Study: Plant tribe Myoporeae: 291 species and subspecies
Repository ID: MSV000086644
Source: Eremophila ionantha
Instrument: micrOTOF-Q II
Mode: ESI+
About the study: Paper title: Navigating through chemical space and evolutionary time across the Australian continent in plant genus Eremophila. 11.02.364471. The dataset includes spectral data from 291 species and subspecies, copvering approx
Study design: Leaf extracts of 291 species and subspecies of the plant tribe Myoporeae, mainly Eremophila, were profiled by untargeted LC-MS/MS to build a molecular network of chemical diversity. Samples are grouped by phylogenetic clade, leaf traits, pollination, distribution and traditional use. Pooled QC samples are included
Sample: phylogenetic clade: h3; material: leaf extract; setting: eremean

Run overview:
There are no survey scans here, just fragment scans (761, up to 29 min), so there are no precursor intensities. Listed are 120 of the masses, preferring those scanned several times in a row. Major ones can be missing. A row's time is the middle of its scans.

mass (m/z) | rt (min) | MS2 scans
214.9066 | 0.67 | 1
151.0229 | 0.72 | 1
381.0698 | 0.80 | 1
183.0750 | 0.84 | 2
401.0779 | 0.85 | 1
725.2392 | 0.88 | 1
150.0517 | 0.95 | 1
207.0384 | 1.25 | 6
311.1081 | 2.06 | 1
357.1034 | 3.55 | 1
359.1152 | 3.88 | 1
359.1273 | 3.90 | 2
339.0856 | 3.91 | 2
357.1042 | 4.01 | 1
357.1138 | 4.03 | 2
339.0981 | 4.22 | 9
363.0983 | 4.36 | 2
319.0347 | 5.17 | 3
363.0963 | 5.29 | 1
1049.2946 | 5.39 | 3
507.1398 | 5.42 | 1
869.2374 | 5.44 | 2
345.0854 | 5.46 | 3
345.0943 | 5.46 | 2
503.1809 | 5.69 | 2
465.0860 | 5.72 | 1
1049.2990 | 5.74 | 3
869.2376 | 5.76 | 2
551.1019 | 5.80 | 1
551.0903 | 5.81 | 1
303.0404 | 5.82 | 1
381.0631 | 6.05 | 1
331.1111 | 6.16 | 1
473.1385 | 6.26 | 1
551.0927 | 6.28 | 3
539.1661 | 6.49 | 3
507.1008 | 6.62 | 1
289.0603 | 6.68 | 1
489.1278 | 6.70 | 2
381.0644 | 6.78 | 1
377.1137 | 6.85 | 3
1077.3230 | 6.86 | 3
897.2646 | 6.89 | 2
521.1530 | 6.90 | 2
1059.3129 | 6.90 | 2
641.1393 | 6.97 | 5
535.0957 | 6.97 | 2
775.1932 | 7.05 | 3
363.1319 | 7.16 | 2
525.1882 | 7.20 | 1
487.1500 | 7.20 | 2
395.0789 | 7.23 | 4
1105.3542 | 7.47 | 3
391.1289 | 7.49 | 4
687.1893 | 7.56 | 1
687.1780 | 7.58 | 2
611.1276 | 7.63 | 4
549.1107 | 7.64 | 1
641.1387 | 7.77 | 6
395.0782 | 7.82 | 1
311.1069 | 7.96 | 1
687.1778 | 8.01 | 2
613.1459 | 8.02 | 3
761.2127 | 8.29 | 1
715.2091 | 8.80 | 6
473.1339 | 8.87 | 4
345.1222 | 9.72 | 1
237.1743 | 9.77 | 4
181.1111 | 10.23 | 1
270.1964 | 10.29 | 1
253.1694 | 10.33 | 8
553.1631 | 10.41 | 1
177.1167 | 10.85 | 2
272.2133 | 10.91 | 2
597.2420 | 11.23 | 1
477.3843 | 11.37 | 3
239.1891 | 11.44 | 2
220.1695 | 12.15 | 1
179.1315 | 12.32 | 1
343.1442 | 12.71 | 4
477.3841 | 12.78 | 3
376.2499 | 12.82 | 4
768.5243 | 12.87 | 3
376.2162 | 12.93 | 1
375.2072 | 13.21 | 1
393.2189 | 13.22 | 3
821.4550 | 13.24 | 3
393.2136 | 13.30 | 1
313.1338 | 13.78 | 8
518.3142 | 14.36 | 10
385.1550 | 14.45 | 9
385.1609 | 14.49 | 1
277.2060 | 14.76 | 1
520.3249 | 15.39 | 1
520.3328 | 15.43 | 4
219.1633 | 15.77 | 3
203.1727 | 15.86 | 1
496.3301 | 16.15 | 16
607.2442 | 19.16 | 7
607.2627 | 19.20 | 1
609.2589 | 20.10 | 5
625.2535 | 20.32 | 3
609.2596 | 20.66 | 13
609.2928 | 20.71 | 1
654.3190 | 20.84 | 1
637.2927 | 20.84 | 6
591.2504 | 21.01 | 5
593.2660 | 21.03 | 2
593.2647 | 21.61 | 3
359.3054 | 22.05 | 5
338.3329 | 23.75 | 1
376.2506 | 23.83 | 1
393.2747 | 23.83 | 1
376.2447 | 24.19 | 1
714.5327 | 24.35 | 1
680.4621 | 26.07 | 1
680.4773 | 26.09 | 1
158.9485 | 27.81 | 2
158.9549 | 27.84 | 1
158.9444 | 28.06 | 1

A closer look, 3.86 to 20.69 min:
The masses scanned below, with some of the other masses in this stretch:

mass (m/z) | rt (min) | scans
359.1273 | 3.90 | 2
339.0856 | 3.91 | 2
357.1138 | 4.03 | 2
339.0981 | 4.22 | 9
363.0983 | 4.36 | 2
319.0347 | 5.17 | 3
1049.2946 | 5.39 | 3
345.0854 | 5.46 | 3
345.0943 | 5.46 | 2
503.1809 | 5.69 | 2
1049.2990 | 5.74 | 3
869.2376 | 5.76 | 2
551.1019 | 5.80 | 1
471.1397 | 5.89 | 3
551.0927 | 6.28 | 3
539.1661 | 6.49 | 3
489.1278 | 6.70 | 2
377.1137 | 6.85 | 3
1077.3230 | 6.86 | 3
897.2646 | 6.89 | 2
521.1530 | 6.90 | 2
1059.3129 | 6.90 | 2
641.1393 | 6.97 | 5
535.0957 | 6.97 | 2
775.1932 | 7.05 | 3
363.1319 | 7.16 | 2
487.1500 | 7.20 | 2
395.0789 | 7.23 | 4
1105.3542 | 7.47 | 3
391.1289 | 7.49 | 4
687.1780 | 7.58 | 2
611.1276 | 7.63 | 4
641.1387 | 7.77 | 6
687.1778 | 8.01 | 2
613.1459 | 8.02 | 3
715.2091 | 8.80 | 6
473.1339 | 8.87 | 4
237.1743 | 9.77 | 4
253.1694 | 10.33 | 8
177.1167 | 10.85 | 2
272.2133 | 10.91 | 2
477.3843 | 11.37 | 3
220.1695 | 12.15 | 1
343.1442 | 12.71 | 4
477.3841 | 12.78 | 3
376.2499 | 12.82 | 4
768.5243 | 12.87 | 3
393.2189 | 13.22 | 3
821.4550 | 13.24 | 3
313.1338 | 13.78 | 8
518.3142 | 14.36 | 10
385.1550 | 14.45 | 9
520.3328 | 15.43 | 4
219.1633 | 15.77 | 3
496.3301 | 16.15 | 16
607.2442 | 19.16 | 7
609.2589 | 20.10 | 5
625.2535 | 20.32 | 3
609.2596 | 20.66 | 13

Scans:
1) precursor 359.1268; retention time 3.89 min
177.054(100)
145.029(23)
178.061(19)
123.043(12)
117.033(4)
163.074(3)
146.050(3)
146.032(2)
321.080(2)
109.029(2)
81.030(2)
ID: Likely formula C18H18N2O6 ([M+H]+, ion C18H19N2O6+).
Fragment ions: 123.043 C7H7O2+; 145.029 C9H5O2+; 177.054 C10H9O3+

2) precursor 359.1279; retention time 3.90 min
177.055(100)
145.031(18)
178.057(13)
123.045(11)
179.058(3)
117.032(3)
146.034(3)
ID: Likely formula C18H18N2O6 ([M+H]+, ion C18H19N2O6+).
Fragment ions: 123.045 C7H7O2+; 177.055 C10H9O3+

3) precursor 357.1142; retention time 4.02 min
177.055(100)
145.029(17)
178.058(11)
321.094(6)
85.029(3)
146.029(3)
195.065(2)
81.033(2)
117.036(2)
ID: Likely formula C16H20O9 ([M+H]+, ion C16H21O9+). Likely class: Cinnamic acids and derivatives. This scan alone may not settle the call.
Candidates for C16H20O9 [M+H]+, with the chance of each: Feruloyl Hexoside, COc1cc(C=CC(=O)OC2OC(CO)C(O)C(O)C2O)ccc1O (0.18); HY-N2723, COc1cc(C=CC(=O)OCC2OC(O)C(O)C(O)C2O)ccc1O (0.07); none of these (0.75)
Fragment ions: 145.029 C9H5O2+; 177.055 C10H9O3+; 321.094 C16H17O7+ loss of 2 H2O

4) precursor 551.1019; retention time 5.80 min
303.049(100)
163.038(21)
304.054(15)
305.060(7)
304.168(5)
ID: [M+H]+ of C24H22O15; probably Quercetin 3-O-malonylglucoside, O=C(O)CC(=O)OCC1OC(Oc2c(-c3ccc(O)c(O)c3)oc3cc(O)cc(O)c3c2=O)C(O)C(O)C1O or a near isomer. Likely class: Flavonoids.
Fragment ions: 163.038 C9H7O3+; 303.049 C15H11O7+

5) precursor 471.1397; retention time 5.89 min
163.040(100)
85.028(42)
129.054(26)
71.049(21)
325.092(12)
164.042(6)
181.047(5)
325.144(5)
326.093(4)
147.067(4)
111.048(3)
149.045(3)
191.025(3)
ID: Reads as metal adduct ion.

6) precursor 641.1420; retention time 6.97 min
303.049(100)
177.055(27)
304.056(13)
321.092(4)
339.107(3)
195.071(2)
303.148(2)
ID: The ion is C31H29O15+. Likely class: Flavonoids. This scan alone may not settle the call.
Fragment ions: 177.055 C10H9O3+; 303.049 C15H11O7+; 321.092 C23H13O2+

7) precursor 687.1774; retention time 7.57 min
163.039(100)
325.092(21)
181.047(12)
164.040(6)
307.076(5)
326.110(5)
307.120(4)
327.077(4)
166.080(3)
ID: Ion formula probably C33H33O16+. The selected precursor is its M+2 isotope peak.

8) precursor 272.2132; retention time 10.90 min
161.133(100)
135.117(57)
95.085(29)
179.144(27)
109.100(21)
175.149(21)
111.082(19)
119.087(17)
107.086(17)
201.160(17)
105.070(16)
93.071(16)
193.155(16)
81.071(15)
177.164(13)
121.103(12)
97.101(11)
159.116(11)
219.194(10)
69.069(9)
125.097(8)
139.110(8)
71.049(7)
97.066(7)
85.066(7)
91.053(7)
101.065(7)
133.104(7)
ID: Likely C1CCc2nnc(C34CC5CC(CC(C5)C3)C4)n2CC1 (C17H25N3, [M+H]+).
Fragment ions: 69.069 C5H9+; 81.071 C6H9+; 91.053 C7H7+; 93.071 C7H9+; 95.085 C7H11+; 97.101 C7H13+; 105.070 C8H9+; 107.086 C8H11+; 109.100 C8H13+; 119.087 C9H11+; 121.103 C9H13+; 135.117 C10H15+ (*C12CC3CC(CC(C3)C1)C2); 159.116 C12H15+; 161.133 C12H17+; 175.149 C13H19+ loss of C4H7N3; 177.164 C13H21+ loss of C4H5N3

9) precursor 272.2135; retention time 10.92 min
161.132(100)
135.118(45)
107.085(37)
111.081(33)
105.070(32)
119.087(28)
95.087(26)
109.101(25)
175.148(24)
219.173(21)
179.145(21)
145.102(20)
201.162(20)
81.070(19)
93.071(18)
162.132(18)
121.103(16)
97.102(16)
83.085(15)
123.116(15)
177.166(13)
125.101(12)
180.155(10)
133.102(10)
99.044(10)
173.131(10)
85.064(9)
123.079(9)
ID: Likely C1CCc2nnc(C34CC5CC(CC(C5)C3)C4)n2CC1 (C17H25N3, [M+H]+).
Fragment ions: 81.070 C6H9+; 83.085 C6H11+; 93.071 C7H9+; 95.087 C7H11+; 97.102 C7H13+; 105.070 C8H9+; 107.085 C8H11+; 109.101 C8H13+; 123.116 C9H15+; 133.102 C10H13+; 135.118 C10H15+ (*C12CC3CC(CC(C3)C1)C2); 145.102 C11H13+; 161.132 C12H17+; 173.131 C13H17+ loss of C4H9N3; 175.148 C13H19+ loss of C4H7N3; 201.162 C15H21+ loss of C2H5N3

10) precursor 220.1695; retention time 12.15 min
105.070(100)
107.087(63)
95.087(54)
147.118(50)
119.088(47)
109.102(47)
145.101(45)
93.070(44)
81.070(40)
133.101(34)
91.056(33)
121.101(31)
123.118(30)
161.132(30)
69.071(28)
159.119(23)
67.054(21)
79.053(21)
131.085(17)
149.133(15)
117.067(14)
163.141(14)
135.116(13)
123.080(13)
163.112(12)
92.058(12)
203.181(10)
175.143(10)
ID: Ion formula probably C14H22NO+.
Fragment ions: 67.054 C5H7+; 69.071 C5H9+; 79.053 C6H7+; 81.070 C6H9+; 91.056 C7H7+; 93.070 C7H9+; 95.087 C7H11+; 105.070 C8H9+; 107.087 C8H11+; 109.102 C8H13+; 121.101 C9H13+ loss of C5H9NO; 123.080 C8H11O+ loss of C6H11N; 123.118 C9H15+ loss of C5H7NO; 131.085 C10H11+ loss of C4H11NO; 133.101 C10H13+ loss of C4H9NO; 135.116 C10H15+ loss of C4H7NO; 145.101 C11H13+ loss of C3H9NO; 147.118 C11H15+ loss of C3H7NO; 149.133 C11H17+ loss of C3H5NO; 161.132 C12H17+ loss of C2H5NO; 163.112 C11H15O+ loss of C3H7N

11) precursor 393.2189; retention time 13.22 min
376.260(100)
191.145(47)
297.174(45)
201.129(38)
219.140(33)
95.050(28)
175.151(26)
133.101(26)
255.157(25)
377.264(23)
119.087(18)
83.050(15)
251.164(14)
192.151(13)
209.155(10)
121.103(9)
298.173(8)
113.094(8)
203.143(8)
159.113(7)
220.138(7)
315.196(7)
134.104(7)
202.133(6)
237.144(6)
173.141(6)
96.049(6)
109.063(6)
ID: Ion formula probably C24H29N2O3+. The call may need more than this one scan.

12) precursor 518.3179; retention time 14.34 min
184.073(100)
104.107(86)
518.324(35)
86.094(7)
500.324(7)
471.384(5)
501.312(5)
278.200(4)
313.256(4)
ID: Likely formula C26H48NO7P ([M+H]+, ion C26H49NO7P+). Likely class: Glycerophospholipids.
Fragment ions: 104.107 C5H14NO+; 184.073 C5H15NO4P+; 518.324 C26H49NO7P+ (precursor)

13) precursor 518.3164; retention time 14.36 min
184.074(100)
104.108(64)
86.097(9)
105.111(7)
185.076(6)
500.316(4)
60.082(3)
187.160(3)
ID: Likely formula C26H48NO7P ([M+H]+, ion C26H49NO7P+). Likely class: Glycerophospholipids.
Fragment ions: 86.097 C5H12N+; 104.108 C5H14NO+

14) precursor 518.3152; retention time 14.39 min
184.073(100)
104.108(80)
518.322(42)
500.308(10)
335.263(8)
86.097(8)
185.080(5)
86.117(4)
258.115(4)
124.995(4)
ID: Likely formula C26H48NO7P ([M+H]+, ion C26H49NO7P+). Likely class: Glycerophospholipids.
Fragment ions: 86.097 C5H12N+; 104.108 C5H14NO+; 184.073 C5H15NO4P+; 185.080 C9H13O4+; 500.308 C26H47NO6P+ loss of H2O; 518.322 C26H49NO7P+ (precursor)

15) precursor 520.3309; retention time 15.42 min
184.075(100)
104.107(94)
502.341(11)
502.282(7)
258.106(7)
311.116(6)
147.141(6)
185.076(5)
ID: A weak lead: LPC 18:2, C26H50NO7P, [M+H]+.
Fragment ions: 104.107 C5H14NO+; 184.075 C12H10NO+

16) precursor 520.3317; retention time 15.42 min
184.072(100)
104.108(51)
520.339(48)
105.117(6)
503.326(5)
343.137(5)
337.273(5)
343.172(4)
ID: A weak lead: LPC 18:2, C26H50NO7P, [M+H]+.
Fragment ions: 104.108 C5H14NO+; 184.072 C5H15NO4P+; 337.273 C21H37O3+; 520.339 C26H51NO7P+ (precursor)

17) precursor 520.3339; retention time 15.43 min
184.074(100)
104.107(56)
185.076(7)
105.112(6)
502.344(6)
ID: Likely formula C26H50NO7P ([M+H]+, ion C26H51NO7P+). Likely class: Glycerophospholipids.
Fragment ions: 104.107 C5H14NO+

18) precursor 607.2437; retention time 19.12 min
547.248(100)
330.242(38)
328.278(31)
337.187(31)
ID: Ion formula probably C32H40NaO10+. This scan alone may not settle the call.
Fragment ions: 337.187 C15H29O8+

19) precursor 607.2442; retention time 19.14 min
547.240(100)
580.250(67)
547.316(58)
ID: Ion formula probably C32H40NaO10+. This scan alone may not settle the call.

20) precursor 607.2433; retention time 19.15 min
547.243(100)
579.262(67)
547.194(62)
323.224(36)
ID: Ion formula probably C32H40NaO10+. This scan alone may not settle the call.
Fragment ions: 323.224 C19H31O4+; 547.194 C29H32NaO9+ loss of C3H8O; 579.262 C31H40NaO9+ loss of CO

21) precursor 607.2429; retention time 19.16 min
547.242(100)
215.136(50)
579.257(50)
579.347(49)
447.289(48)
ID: Ion formula probably C32H40NaO10+. This scan alone may not settle the call.

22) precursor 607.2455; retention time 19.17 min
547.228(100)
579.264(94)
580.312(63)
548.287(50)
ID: Ion formula probably C32H40NaO10+. This scan alone may not settle the call.

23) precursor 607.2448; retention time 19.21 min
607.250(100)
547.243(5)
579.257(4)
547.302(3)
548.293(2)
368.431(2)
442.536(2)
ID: Ion formula probably C32H40NaO10+. This scan alone may not settle the call.

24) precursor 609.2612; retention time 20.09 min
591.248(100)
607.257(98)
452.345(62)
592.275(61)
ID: Ion formula probably C32H42NaO10+. This scan alone may not settle the call.

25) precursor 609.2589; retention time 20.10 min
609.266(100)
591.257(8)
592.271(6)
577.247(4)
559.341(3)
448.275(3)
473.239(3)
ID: Ion formula probably C32H42NaO10+. This scan alone may not settle the call.
Fragment ions: 577.247 C31H38NaO9+ loss of CH4O; 591.257 C32H40NaO9+ loss of H2O; 609.266 C32H42NaO10+ (precursor)

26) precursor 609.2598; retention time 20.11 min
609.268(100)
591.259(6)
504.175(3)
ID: Ion formula probably C32H42NaO10+. This scan alone may not settle the call.
Fragment ions: 591.259 C32H40NaO9+ loss of H2O; 609.268 C32H42NaO10+ (precursor)

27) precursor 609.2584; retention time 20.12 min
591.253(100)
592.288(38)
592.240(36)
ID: Ion formula probably C32H42NaO10+. This scan alone may not settle the call.
Fragment ions: 591.253 C32H40NaO9+ loss of H2O

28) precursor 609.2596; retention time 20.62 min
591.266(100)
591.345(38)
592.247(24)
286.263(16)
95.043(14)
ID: Ion formula probably C32H42NaO10+. This scan alone may not settle the call.

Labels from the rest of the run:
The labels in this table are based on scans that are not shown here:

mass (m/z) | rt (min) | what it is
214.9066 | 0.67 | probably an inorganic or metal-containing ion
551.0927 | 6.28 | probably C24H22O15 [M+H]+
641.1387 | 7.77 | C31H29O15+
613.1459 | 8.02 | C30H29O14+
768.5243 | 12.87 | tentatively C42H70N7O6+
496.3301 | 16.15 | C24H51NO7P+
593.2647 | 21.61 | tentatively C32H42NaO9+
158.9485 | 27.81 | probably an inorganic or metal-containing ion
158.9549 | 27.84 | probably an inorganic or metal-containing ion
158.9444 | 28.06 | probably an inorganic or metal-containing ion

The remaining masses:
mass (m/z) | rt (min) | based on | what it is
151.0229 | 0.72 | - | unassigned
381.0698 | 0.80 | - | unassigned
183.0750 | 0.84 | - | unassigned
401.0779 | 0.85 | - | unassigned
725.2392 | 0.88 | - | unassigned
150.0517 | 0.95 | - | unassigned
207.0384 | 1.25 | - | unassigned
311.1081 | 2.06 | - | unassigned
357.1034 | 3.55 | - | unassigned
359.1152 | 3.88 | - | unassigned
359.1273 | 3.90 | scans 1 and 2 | probably C18H18N2O6 [M+H]+
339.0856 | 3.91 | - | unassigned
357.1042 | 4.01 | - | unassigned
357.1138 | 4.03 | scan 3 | probably C16H20O9 [M+H]+
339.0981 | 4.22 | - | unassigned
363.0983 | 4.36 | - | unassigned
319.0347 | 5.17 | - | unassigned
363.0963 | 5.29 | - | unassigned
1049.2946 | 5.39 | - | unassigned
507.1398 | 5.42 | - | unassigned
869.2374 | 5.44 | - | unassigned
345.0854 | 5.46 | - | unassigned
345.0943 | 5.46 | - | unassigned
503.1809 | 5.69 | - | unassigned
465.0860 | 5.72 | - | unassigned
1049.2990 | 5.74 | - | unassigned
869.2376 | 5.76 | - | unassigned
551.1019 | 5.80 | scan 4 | likely Quercetin 3-O-malonylglucoside or an isomer, C24H22O15 [M+H]+
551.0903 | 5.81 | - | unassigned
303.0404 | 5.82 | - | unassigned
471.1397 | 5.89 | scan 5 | probably a metal adduct ion
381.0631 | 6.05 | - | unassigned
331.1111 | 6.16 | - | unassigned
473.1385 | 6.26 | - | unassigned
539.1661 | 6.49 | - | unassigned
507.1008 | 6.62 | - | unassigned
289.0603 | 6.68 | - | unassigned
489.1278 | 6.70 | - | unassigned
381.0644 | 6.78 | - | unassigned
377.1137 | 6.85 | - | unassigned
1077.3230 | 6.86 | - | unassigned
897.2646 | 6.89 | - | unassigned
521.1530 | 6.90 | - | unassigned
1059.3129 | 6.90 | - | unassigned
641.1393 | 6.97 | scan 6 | probably C31H29O15+
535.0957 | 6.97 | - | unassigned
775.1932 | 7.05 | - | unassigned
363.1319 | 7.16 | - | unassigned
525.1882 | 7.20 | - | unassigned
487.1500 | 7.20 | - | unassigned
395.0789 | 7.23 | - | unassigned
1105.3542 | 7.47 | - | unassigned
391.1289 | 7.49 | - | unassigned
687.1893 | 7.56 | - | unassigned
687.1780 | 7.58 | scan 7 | perhaps an isotope peak of C33H33O16+
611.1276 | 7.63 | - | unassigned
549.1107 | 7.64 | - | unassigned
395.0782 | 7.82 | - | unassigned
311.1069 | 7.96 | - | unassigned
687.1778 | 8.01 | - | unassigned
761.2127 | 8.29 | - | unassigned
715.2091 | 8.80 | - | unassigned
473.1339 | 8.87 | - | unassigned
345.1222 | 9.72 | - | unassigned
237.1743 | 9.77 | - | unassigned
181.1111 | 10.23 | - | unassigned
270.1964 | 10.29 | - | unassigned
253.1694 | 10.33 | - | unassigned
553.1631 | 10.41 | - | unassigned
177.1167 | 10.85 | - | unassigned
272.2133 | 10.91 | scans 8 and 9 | likely C1CCc2nnc(C34CC5CC(CC(C5)C3)C4)n2CC1, C17H25N3 [M+H]+
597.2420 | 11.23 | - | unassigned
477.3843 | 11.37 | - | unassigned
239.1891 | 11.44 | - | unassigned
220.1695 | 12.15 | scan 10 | tentatively C14H22NO+
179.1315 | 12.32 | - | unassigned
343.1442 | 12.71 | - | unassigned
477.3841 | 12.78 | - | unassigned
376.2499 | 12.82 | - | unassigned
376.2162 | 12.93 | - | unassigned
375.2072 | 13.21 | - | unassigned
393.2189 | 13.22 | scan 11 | tentatively C24H29N2O3+
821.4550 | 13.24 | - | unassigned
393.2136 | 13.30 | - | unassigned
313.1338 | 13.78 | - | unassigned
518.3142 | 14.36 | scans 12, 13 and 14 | probably C26H48NO7P [M+H]+
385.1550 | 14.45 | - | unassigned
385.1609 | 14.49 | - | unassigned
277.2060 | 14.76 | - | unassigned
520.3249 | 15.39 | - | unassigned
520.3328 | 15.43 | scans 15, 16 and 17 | tentatively LPC 18:2, C26H50NO7P [M+H]+
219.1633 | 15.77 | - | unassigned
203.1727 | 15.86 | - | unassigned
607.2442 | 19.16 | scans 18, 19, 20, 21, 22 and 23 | tentatively C32H40NaO10+
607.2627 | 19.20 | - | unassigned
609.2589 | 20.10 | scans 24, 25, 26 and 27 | tentatively C32H42NaO10+
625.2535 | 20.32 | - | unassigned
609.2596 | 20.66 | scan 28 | tentatively C32H42NaO10+
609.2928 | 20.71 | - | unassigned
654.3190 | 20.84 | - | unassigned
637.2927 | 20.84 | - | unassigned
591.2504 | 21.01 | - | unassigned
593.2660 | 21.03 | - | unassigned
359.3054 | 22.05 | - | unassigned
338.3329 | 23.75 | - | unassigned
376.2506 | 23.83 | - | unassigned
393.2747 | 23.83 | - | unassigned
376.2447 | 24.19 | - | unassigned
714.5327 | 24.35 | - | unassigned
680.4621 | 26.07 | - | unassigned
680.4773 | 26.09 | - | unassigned